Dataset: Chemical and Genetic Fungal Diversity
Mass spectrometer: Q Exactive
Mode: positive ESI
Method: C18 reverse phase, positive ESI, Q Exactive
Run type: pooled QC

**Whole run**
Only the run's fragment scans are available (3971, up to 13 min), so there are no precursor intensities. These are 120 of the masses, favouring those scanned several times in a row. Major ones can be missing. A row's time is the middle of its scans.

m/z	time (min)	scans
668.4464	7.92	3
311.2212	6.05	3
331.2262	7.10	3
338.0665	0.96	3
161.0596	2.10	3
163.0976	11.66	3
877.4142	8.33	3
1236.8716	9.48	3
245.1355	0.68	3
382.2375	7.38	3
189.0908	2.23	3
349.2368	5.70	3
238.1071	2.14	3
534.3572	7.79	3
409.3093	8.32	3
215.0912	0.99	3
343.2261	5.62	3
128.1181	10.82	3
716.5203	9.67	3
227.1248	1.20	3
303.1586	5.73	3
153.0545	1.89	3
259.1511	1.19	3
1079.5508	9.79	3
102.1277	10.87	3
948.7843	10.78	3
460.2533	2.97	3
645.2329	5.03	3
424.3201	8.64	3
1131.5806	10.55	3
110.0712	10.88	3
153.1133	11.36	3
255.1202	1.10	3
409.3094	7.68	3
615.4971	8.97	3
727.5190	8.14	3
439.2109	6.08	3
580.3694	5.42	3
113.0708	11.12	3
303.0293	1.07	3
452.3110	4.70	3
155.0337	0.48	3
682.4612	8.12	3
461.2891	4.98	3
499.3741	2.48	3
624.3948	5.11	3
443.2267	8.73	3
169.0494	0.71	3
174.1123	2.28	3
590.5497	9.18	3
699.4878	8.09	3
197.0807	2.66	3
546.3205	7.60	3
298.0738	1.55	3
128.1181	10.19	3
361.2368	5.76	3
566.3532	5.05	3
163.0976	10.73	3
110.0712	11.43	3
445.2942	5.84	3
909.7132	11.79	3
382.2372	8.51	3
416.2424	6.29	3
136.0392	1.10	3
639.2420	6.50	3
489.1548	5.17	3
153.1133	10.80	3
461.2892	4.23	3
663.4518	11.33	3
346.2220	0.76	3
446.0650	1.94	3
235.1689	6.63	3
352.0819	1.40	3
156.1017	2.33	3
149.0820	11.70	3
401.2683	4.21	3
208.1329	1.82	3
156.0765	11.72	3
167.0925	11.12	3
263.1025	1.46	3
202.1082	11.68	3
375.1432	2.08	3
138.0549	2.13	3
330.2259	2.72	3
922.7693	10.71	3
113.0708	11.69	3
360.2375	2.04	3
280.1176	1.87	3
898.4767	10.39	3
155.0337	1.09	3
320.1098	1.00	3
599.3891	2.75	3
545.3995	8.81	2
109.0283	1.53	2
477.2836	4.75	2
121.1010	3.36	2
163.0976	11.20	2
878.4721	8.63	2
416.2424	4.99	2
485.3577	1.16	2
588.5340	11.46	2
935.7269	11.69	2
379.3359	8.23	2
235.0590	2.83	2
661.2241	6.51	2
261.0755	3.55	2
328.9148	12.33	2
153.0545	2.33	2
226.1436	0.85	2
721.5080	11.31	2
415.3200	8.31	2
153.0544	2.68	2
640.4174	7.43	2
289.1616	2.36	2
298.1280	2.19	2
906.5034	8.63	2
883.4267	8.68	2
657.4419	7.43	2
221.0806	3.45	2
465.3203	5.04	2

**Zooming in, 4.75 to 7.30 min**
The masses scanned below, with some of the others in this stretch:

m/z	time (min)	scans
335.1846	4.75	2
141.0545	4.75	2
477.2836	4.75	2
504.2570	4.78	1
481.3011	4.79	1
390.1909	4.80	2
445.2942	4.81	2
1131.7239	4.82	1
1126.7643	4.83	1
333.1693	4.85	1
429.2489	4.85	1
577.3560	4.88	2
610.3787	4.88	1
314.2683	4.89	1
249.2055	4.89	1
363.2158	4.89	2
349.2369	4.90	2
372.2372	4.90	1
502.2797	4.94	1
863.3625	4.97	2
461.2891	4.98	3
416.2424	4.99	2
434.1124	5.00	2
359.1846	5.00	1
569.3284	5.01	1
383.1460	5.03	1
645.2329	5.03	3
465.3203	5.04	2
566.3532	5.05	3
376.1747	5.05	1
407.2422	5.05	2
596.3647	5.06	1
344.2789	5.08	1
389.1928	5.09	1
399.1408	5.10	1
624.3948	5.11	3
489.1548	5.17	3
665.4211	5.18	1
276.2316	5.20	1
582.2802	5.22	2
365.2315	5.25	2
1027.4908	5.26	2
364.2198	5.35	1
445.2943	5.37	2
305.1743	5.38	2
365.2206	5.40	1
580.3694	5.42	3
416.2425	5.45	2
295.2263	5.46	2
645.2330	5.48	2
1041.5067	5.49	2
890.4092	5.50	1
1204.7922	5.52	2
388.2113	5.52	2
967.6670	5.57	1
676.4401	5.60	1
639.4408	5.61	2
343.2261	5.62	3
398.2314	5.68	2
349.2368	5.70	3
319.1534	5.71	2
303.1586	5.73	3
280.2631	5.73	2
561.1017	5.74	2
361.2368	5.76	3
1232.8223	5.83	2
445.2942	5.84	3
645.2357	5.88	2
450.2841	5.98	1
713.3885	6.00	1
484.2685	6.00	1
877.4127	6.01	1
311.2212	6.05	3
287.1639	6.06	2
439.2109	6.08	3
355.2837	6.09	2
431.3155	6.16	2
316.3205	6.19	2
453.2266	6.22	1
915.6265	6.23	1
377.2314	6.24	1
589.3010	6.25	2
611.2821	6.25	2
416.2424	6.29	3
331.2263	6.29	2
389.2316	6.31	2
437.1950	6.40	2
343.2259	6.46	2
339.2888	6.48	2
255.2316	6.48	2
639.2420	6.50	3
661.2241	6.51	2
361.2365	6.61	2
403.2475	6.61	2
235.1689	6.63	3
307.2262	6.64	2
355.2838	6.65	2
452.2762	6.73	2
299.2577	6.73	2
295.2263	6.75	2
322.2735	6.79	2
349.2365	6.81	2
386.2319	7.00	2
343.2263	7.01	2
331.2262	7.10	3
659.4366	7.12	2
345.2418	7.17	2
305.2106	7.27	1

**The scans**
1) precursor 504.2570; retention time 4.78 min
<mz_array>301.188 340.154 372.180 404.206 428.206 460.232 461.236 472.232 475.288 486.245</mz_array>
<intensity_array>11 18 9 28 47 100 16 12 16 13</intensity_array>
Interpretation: Neutral losses: H2O to 486.245, CH4O to 472.232. No confident formula. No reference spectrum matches.

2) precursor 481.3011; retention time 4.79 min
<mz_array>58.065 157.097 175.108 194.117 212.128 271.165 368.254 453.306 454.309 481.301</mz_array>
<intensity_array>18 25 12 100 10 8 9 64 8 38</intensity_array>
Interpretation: Ion C24H41N4O6+, likely [M+H]+ of C24H40N4O6; structure open. (p = 1.00). Likely class: Peptidomimetics.
Assigned peaks: 481.301: C24H41N4O6+ precursor | 453.306: C23H41N4O5+ | 368.254: C19H34N3O4+ | 271.165: C13H23N2O4+ | 212.128: C11H18NO3+ | 194.117: C11H16NO2+ | 175.108: C7H15N2O3+ | 157.097: C7H13N2O2+ | 58.065: C3H8N+

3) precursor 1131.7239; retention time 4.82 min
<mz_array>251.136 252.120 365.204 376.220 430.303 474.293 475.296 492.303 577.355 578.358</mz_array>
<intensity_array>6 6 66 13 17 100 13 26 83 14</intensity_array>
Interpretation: The ion is C56H100N8NaO14+. (p = 0.94)

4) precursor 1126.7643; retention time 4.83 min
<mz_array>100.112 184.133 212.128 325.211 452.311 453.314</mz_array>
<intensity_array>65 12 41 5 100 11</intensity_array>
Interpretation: Ion formula probably C56H104N9O14+. This ion alone may not settle the call. (p = 0.86).
Assigned peaks: 452.311: C24H42N3O5+ | 325.211: C17H29N2O4+ | 212.128: C11H18NO3+ | 184.133: C10H18NO2+ | 100.112: C6H14N+

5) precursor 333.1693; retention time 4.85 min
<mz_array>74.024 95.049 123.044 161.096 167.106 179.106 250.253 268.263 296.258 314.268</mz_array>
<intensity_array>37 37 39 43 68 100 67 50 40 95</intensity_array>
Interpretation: Ion formula probably C19H25O5+. This scan alone may not settle the call. (p = 0.86).
Assigned peaks: 179.106: C11H15O2+ | 167.106: C10H15O2+ | 161.096: C11H13O+ | 123.044: C7H7O2+ | 95.049: C6H7O+

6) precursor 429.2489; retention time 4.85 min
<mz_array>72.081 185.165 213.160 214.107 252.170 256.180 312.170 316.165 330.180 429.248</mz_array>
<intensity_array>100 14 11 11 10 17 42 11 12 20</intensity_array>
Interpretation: The ion is C23H33N4O4+. (p = 0.93).
Assigned peaks: 429.248: C23H33N4O4+ precursor | 330.180: C18H24N3O3+ | 316.165: C17H22N3O3+ | 312.170: C18H22N3O2+ | 256.180: C16H22N3+ | 252.170: C13H22N3O2+ | 214.107: C10H16NO4+ | 213.160: C11H21N2O2+ | 185.165: C10H21N2O+ | 72.081: C4H10N+

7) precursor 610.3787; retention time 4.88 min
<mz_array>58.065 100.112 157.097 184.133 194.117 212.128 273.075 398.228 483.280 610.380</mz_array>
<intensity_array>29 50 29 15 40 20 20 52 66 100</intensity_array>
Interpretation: Ion C30H52N5O8+, likely [M+H]+ of C30H51N5O8; structure open. (p = 0.96).
Assigned peaks: 610.380: C30H52N5O8+ precursor | 483.280: C23H39N4O7+ | 398.228: C19H32N3O6+ | 273.075: C15H13O5+ | 212.128: C11H18NO3+ | 194.117: C11H16NO2+ | 184.133: C10H18NO2+ | 157.097: C7H13N2O2+ | 100.112: C6H14N+ | 58.065: C3H8N+

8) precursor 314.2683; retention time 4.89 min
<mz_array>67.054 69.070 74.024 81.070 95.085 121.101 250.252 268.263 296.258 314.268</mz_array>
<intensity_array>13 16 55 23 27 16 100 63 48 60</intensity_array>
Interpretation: The ion is C18H36NO3+. (p = 1.00).
Assigned peaks: 314.268: C18H36NO3+ precursor | 296.258: C18H34NO2+ | 268.263: C17H34NO+ | 250.252: C17H32N+ | 121.101: C9H13+ | 95.085: C7H11+ | 81.070: C6H9+ | 74.024: C2H4NO2+ | 69.070: C5H9+ | 67.054: C5H7+

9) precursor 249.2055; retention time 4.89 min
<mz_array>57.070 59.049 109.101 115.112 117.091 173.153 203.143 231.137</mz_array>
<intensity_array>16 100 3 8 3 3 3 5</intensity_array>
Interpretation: Ion C13H29O4+, likely [M+H]+ of C13H28O4; structure open. (p = 0.96).
Candidates for C13H28O4 [M+H]+, with the chance of each: 2-[2-(2-butoxypropoxy)propoxy]propan-1-ol, CCCCOC(C)COC(C)COC(C)CO, p=6% | 3-[3-(3-butoxypropoxy)propoxy]propan-1-ol, CCCCOCCCOCCCOCCCO, p=6% | other, p=88%
Assigned peaks: 115.112: C7H15O+ | 59.049: C3H7O+ | 57.070: C4H9+

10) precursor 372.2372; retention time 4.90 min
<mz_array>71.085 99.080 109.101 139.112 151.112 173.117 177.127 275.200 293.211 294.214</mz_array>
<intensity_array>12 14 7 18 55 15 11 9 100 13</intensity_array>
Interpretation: The ion is C19H34NO6+. This ion alone may not settle the call. (p = 0.93).
Assigned peaks: 293.211: C18H29O3+ | 275.200: C18H27O2+ | 177.127: C12H17O+ | 173.117: C9H17O3+ | 151.112: C10H15O+ | 139.112: C9H15O+ | 109.101: C8H13+ | 99.080: C6H11O+ | 71.085: C5H11+

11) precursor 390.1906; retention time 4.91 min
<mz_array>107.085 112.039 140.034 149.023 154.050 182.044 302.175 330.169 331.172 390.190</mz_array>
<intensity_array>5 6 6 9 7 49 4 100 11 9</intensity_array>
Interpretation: Ion C21H28NO6+, likely [M+H]+ of C21H27NO6; structure open. (p = 0.91).
Assigned peaks: 390.190: C21H28NO6+ precursor | 330.169: C19H24NO4+ | 302.175: C18H24NO3+ | 182.044: C8H8NO4+ | 154.050: C7H8NO3+ | 149.023: C8H5O3+ | 140.034: C6H6NO3+ | 112.039: C5H6NO2+ | 107.085: C8H11+

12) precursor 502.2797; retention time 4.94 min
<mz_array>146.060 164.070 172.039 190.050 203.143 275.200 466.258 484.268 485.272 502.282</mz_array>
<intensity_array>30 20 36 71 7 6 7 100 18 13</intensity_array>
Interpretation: The ion is C28H40NO7+. (p = 0.97).
Assigned peaks: 502.282: C28H40NO7+ precursor | 484.268: C28H38NO6+ | 466.258: C28H36NO5+ | 275.200: C18H27O2+ | 203.143: C14H19O+ | 190.050: C10H8NO3+ | 172.039: C10H6NO2+ | 164.070: C9H10NO2+ | 146.060: C9H8NO+

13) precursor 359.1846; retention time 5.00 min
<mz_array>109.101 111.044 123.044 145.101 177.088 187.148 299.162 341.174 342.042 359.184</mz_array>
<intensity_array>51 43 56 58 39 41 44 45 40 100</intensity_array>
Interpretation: The ion is C21H27O5+. (p = 1.00).
Assigned peaks: 359.184: C21H27O5+ precursor | 341.174: C21H25O4+ | 187.148: C14H19+ | 145.101: C11H13+ | 123.044: C7H7O2+ | 111.044: C6H7O2+ | 109.101: C8H13+

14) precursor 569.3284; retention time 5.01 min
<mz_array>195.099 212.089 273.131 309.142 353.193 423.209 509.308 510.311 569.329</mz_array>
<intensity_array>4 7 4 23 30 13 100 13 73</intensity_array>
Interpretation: Ion C28H50NaO10+, likely [M+Na]+ of C28H50O10; structure open. (p = 0.97).
Candidates for C28H50O10 [M+Na]+, with the chance of each: Cosmosporaside H, CC(=O)OC(CC(O)C(C)(O)CCC=C(C)C)C(C)=CCOC(C(O)CO)C(O)C(CO)OCC=C(C)C, p=18% | other, p=82%
Assigned peaks: 569.329: C28H50NaO10+ precursor | 509.308: C26H46NaO8+ | 353.193: C17H30NaO6+ | 195.099: C9H16NaO3+

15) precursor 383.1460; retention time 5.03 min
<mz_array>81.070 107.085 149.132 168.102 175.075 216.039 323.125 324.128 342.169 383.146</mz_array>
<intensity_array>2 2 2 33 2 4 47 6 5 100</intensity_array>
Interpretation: Ion C20H24NaO6+, likely [M+Na]+ of C20H24O6; structure open. (p = 0.97).
Assigned peaks: 383.146: C20H24NaO6+ precursor | 323.125: C18H20NaO4+ | 175.075: C11H11O2+ | 81.070: C6H9+

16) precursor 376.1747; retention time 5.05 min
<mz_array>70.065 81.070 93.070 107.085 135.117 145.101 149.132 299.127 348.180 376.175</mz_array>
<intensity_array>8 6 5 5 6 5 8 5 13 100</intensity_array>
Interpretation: Ion C20H26NO6+, likely [M+H]+ of C20H25NO6; structure open. (p = 0.81).
Assigned peaks: 376.175: C20H26NO6+ precursor | 348.180: C19H26NO5+ | 299.127: C18H19O4+ | 149.132: C11H17+ | 145.101: C11H13+ | 135.117: C10H15+ | 107.085: C8H11+ | 93.070: C7H9+ | 81.070: C6H9+ | 70.065: C4H8N+

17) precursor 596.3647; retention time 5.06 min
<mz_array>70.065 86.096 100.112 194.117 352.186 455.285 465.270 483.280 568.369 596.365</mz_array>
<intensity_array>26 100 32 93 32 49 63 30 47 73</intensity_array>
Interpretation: Ion C29H50N5O8+, likely [M+H]+ of C29H49N5O8; structure open. (p = 0.99).
Candidates for C29H49N5O8 [M+H]+, with the chance of each: CCC(C)C1NC(=O)C2CCCN2C(=O)C(CC(C)C)OC(=O)CCNC(=O)C(CO)NC(=O)C(C(C)C)N(C)C1=O (in silico), p=7% | CCC(C)C1NC(=O)C2CCCN2C(=O)C(C(C)CC)OC(=O)CCNC(=O)C(CO)NC(=O)C(C(C)C)N(C)C1=O (in silico), p=5% | other, p=88%
Assigned peaks: 596.365: C29H50N5O8+ precursor | 568.369: C28H50N5O7+ | 483.280: C23H39N4O7+ | 465.270: C23H37N4O6+ | 455.285: C22H39N4O6+ | 352.186: C17H26N3O5+ | 194.117: C11H16NO2+ | 100.112: C6H14N+ | 86.096: C5H12N+ | 70.065: C4H8N+

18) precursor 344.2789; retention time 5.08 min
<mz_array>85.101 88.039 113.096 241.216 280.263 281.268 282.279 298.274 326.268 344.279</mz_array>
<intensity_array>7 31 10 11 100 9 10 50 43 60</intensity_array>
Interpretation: The ion is C19H38NO4+. (p = 1.00).
Assigned peaks: 344.279: C19H38NO4+ precursor | 326.268: C19H36NO3+ | 298.274: C18H36NO2+ | 282.279: C18H36NO+ | 280.263: C18H34NO+ | 241.216: C15H29O2+ | 113.096: C7H13O+ | 88.039: C3H6NO2+ | 85.101: C6H13+

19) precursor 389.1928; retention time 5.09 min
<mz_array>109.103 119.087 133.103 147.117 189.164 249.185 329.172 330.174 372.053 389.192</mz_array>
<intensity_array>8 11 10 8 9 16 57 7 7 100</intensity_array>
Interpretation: Ion C20H30NaO6+, likely [M+Na]+ of C20H30O6; structure open. This scan alone may not settle the call. (p = 0.92).
Assigned peaks: 389.192: C20H30NaO6+ precursor | 329.172: C18H26NaO4+ | 249.185: C16H25O2+ | 189.164: C14H21+ | 147.117: C11H15+

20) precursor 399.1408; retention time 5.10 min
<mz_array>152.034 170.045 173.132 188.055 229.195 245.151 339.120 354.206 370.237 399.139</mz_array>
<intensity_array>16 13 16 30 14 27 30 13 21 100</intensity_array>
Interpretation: Ion C20H24NaO7+, likely [M+Na]+ of C20H24O7; structure open. (p = 0.98).
Assigned peaks: 399.139: C20H24NaO7+ precursor | 339.120: C18H20NaO5+ | 173.132: C13H17+

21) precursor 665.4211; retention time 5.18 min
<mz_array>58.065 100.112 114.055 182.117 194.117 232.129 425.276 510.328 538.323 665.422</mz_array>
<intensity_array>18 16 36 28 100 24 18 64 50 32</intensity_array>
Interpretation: Ion C33H57N6O8+, likely [M+H]+ of C33H56N6O8; structure open. (p = 0.97).
Assigned peaks: 665.422: C33H57N6O8+ precursor | 538.323: C26H44N5O7+ | 510.328: C25H44N5O6+ | 425.276: C21H37N4O5+ | 232.129: C9H18N3O4+ | 194.117: C11H16NO2+ | 182.117: C10H16NO2+ | 114.055: C5H8NO2+ | 100.112: C6H14N+ | 58.065: C3H8N+

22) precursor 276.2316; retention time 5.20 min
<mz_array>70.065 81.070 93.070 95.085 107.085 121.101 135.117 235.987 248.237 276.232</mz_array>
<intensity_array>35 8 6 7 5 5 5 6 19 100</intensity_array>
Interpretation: Ion formula probably C18H30NO+. (p = 0.78).
Assigned peaks: 276.232: C18H30NO+ precursor | 248.237: C17H30N+ | 135.117: C10H15+ | 121.101: C9H13+ | 107.085: C8H11+ | 95.085: C7H11+ | 93.070: C7H9+ | 81.070: C6H9+ | 70.065: C4H8N+

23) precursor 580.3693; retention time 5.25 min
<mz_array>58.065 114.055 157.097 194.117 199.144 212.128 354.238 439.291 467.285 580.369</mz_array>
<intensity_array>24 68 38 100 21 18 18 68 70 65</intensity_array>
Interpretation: C29H49N5O7, seen as [M+H]+. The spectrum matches destruxin B2, CC(C)CC1OC(=O)CCNC(=O)C(C)N(C)C(=O)C(C(C)C)N(C)C(=O)C(C(C)C)NC(=O)C2CCCN2C1=O (MSI level 2).
Assigned peaks: 580.369: C29H50N5O7+ precursor | 467.285: C23H39N4O6+ | 439.291: C22H39N4O5+ | 354.238: C18H32N3O4+ | 212.128: C11H18NO3+ | 199.144: C10H19N2O2+ | 194.117: C11H16NO2+ | 157.097: C7H13N2O2+ | 114.055: C5H8NO2+ | 58.065: C3H8N+

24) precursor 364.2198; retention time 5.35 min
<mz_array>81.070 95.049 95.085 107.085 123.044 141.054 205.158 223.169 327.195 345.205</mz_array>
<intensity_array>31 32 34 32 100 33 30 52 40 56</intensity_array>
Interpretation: Ion formula probably C21H31O5+. The selected precursor is its M+1 isotope peak. (p = 0.70)

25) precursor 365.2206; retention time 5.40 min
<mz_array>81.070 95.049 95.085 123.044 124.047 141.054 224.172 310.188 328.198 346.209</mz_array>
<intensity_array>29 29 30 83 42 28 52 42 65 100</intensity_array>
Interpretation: Low-mass fragments fit 141.054 C7H9O3+, 123.044 C7H7O2+, 95.085 C7H11+, 95.049 C6H7O+, 81.070 C6H9+. No confident formula. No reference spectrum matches.

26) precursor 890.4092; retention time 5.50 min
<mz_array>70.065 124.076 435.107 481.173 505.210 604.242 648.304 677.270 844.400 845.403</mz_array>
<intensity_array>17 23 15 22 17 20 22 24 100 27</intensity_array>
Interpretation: Low-mass fragments fit 124.076 C7H10NO+, 70.065 C4H8N+. No confident formula. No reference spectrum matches.

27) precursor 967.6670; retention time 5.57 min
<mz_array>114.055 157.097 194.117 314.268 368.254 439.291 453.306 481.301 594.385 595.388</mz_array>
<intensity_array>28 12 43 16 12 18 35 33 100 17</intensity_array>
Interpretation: Low-mass fragments fit 157.097 C7H13N2O2+, 114.055 C5H8NO2+. No confident formula. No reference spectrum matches.

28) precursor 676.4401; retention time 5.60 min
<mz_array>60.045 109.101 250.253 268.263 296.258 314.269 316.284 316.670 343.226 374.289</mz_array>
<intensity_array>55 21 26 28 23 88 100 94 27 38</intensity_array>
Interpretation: Low-mass fragments fit 109.101 C8H13+, 60.045 C2H6NO+. No confident formula. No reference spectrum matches.

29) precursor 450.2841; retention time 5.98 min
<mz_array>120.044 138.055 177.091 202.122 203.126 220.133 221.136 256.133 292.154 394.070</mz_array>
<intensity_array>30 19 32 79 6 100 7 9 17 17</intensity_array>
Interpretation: Ion formula probably C25H40NO6+. (p = 0.58).
Assigned peaks: 292.154: C16H22NO4+ | 220.133: C13H18NO2+ | 202.122: C13H16NO+ | 177.091: C11H13O2+ | 138.055: C7H8NO2+ | 120.044: C7H6NO+

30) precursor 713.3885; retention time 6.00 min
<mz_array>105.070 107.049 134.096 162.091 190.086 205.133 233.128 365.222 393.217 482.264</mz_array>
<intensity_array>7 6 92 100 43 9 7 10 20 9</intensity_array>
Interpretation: Ion formula probably C41H53N4O7+. (p = 0.56).
Assigned peaks: 482.264: C27H36N3O5+ | 393.217: C24H29N2O3+ | 365.222: C23H29N2O2+ | 233.128: C13H17N2O2+ | 205.133: C12H17N2O+ | 190.086: C11H12NO2+ | 162.091: C10H12NO+ | 134.096: C9H12N+ | 107.049: C7H7O+ | 105.070: C8H9+

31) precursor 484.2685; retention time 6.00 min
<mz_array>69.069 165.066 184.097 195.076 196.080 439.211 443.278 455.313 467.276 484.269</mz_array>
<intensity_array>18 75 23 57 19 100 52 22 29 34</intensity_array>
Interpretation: Neutral losses: C2H7N to 439.211. No confident formula. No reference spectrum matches.

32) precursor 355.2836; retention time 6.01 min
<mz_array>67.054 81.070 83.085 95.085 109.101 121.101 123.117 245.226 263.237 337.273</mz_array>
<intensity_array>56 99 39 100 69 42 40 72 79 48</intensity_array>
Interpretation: Ion C21H39O4+, likely [M+H]+ of C21H38O4; structure open. (p = 0.97).
Assigned peaks: 337.273: C21H37O3+ | 263.237: C18H31O+ | 245.226: C18H29+ | 123.117: C9H15+ | 121.101: C9H13+ | 109.101: C8H13+ | 95.085: C7H11+ | 83.085: C6H11+ | 81.070: C6H9+ | 67.054: C5H7+

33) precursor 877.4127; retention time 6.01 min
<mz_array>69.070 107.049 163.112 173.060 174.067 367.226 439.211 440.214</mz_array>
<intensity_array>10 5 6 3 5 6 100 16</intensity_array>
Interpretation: Possibly a dimer of the ion at 439.211. Low-mass fragments fit 163.112 C11H15O+, 69.070 C5H9+. No confident formula. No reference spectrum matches.

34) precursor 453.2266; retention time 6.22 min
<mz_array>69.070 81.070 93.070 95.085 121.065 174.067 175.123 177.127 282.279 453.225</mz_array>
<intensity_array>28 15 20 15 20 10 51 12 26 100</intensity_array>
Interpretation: The ion is C27H33O6+. This scan alone may not settle the call. (p = 0.94).
Assigned peaks: 453.225: C27H33O6+ precursor | 174.067: C11H10O2+• | 121.065: C8H9O+ | 95.085: C7H11+ | 93.070: C7H9+ | 81.070: C6H9+ | 69.070: C5H9+

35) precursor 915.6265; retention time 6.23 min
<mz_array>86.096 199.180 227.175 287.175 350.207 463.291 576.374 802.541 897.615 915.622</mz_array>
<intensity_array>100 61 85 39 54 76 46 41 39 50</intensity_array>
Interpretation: Ion formula probably C48H83N8O9+. This scan alone may not settle the call. (p = 0.74).
Assigned peaks: 915.622: C48H83N8O9+ precursor | 897.615: C48H81N8O8+ | 802.541: C42H72N7O8+ | 576.374: C30H50N5O6+ | 350.207: C18H28N3O4+ | 287.175: C17H23N2O2+ | 227.175: C12H23N2O2+ | 199.180: C11H23N2O+ | 86.096: C5H12N+

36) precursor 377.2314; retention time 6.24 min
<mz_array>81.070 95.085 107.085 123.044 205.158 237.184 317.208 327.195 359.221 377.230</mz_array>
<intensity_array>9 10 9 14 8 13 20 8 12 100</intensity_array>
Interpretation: The ion is C22H33O5+. This scan alone may not settle the call. (p = 0.93).
Assigned peaks: 377.230: C22H33O5+ precursor | 359.221: C22H31O4+ | 327.195: C21H27O3+ | 237.184: C15H25O2+ | 205.158: C14H21O+ | 123.044: C7H7O2+ | 107.085: C8H11+ | 95.085: C7H11+ | 81.070: C6H9+

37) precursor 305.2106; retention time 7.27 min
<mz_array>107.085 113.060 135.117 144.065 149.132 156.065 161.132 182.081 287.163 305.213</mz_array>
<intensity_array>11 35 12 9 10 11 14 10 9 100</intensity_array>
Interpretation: Low-mass fragments fit 161.132 C12H17+, 149.132 C11H17+, 135.117 C10H15+, 113.060 C6H9O2+, 107.085 C8H11+. No confident formula. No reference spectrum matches.

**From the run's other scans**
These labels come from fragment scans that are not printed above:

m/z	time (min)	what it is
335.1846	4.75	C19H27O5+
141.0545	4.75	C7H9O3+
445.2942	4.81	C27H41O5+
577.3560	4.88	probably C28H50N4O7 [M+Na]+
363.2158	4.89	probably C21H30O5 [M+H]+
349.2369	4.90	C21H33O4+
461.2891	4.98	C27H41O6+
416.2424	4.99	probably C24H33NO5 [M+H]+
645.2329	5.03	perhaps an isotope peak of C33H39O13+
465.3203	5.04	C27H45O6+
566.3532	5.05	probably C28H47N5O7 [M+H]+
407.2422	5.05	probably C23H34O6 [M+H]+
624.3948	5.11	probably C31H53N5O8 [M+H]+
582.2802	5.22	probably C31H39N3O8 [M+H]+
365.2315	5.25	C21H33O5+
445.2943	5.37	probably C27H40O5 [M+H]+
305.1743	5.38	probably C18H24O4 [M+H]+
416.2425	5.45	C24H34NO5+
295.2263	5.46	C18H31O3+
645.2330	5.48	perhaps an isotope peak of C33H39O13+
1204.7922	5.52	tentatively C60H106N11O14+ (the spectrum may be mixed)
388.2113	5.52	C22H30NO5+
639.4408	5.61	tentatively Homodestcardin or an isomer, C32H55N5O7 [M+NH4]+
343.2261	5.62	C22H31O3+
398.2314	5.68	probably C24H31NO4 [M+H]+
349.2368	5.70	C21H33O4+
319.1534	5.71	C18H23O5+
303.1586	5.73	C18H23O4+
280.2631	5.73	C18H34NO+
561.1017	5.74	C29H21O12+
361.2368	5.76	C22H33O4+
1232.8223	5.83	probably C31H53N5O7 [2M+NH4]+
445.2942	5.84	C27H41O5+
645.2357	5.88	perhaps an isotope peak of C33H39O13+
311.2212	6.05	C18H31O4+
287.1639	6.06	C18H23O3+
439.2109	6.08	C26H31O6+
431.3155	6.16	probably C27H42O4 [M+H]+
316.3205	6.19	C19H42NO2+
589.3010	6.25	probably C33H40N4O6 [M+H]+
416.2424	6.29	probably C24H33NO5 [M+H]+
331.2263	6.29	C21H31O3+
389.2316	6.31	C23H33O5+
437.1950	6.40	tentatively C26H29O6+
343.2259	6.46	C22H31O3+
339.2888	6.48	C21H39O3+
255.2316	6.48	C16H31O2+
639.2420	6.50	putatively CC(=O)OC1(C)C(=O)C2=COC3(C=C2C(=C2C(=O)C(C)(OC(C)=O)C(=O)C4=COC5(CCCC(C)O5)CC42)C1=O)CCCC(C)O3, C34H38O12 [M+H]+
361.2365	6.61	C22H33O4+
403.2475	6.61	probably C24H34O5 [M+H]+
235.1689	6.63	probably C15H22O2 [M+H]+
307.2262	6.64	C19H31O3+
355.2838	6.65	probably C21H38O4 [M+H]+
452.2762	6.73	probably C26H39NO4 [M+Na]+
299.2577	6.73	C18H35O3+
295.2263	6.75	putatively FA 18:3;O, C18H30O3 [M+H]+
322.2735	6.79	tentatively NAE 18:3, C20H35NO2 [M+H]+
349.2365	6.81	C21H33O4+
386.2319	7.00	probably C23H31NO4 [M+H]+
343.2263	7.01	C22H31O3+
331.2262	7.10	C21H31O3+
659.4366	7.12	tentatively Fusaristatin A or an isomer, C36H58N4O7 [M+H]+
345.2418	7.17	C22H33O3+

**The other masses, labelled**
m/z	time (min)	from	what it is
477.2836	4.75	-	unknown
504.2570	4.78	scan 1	unknown
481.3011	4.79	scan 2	probably C24H40N4O6 [M+H]+
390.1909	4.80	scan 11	probably C21H27NO6 [M+H]+
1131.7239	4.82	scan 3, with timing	probably [2M+Na]+ of the molecule that gives 577.3560 (C28H50N4O7)
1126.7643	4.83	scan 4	tentatively C56H104N9O14+
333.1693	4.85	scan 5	tentatively C19H25O5+
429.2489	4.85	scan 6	C23H33N4O4+
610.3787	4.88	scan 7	probably C30H51N5O8 [M+H]+
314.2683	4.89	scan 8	C18H36NO3+
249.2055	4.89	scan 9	probably C13H28O4 [M+H]+
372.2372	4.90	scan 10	probably C19H34NO6+
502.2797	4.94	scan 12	C28H40NO7+
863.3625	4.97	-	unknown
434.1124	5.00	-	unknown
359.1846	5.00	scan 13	C21H27O5+
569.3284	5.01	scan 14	probably C28H50O10 [M+Na]+
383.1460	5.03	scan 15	probably C20H24O6 [M+Na]+
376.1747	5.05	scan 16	probably C20H25NO6 [M+H]+
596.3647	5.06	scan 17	probably C29H49N5O8 [M+H]+
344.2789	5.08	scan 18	C19H38NO4+
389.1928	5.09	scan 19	probably C20H30O6 [M+Na]+
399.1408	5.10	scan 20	probably C20H24O7 [M+Na]+
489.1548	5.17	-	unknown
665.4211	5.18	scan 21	probably C33H56N6O8 [M+H]+
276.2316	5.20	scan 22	tentatively C18H30NO+
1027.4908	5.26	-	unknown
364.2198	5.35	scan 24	perhaps an isotope peak of C21H31O5+
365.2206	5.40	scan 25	unknown
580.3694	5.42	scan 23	putatively destruxin B2, C29H49N5O7 [M+H]+
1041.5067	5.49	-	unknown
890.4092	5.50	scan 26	unknown
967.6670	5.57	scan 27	unknown
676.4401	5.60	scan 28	unknown
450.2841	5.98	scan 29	tentatively C25H40NO6+
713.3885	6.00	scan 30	tentatively C41H53N4O7+
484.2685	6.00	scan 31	unknown
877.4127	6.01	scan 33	unknown
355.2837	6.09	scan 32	probably C21H38O4 [M+H]+
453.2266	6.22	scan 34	probably C27H33O6+
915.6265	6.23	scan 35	tentatively C48H83N8O9+
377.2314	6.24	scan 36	probably C22H33O5+
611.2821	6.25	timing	probably [M+Na]+ of the molecule that gives 589.3010 (C33H40N4O6)
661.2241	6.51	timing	probably [M+Na]+ of the molecule that gives 639.2420 (C34H38O12)
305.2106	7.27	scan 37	unknown

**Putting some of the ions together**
- At 4.88 min, 2 masses probably come from one molecule, C28H50N4O7: 577.3560 [M+Na]+ and 1131.7239 [2M+Na]+.
- At 6.25 min, 2 masses probably come from one molecule, C33H40N4O6: 589.3010 [M+H]+ and 611.2821 [M+Na]+.
- At 6.50 min, 2 masses probably come from one molecule, putatively CC(=O)OC1(C)C(=O)C2=COC3(C=C2C(=C2C(=O)C(C)(OC(C)=O)C(=O)C4=COC5(CCCC(C)O5)CC42)C1=O)CCCC(C)O3 (C34H38O12): 639.2420 [M+H]+ and 661.2241 [M+Na]+.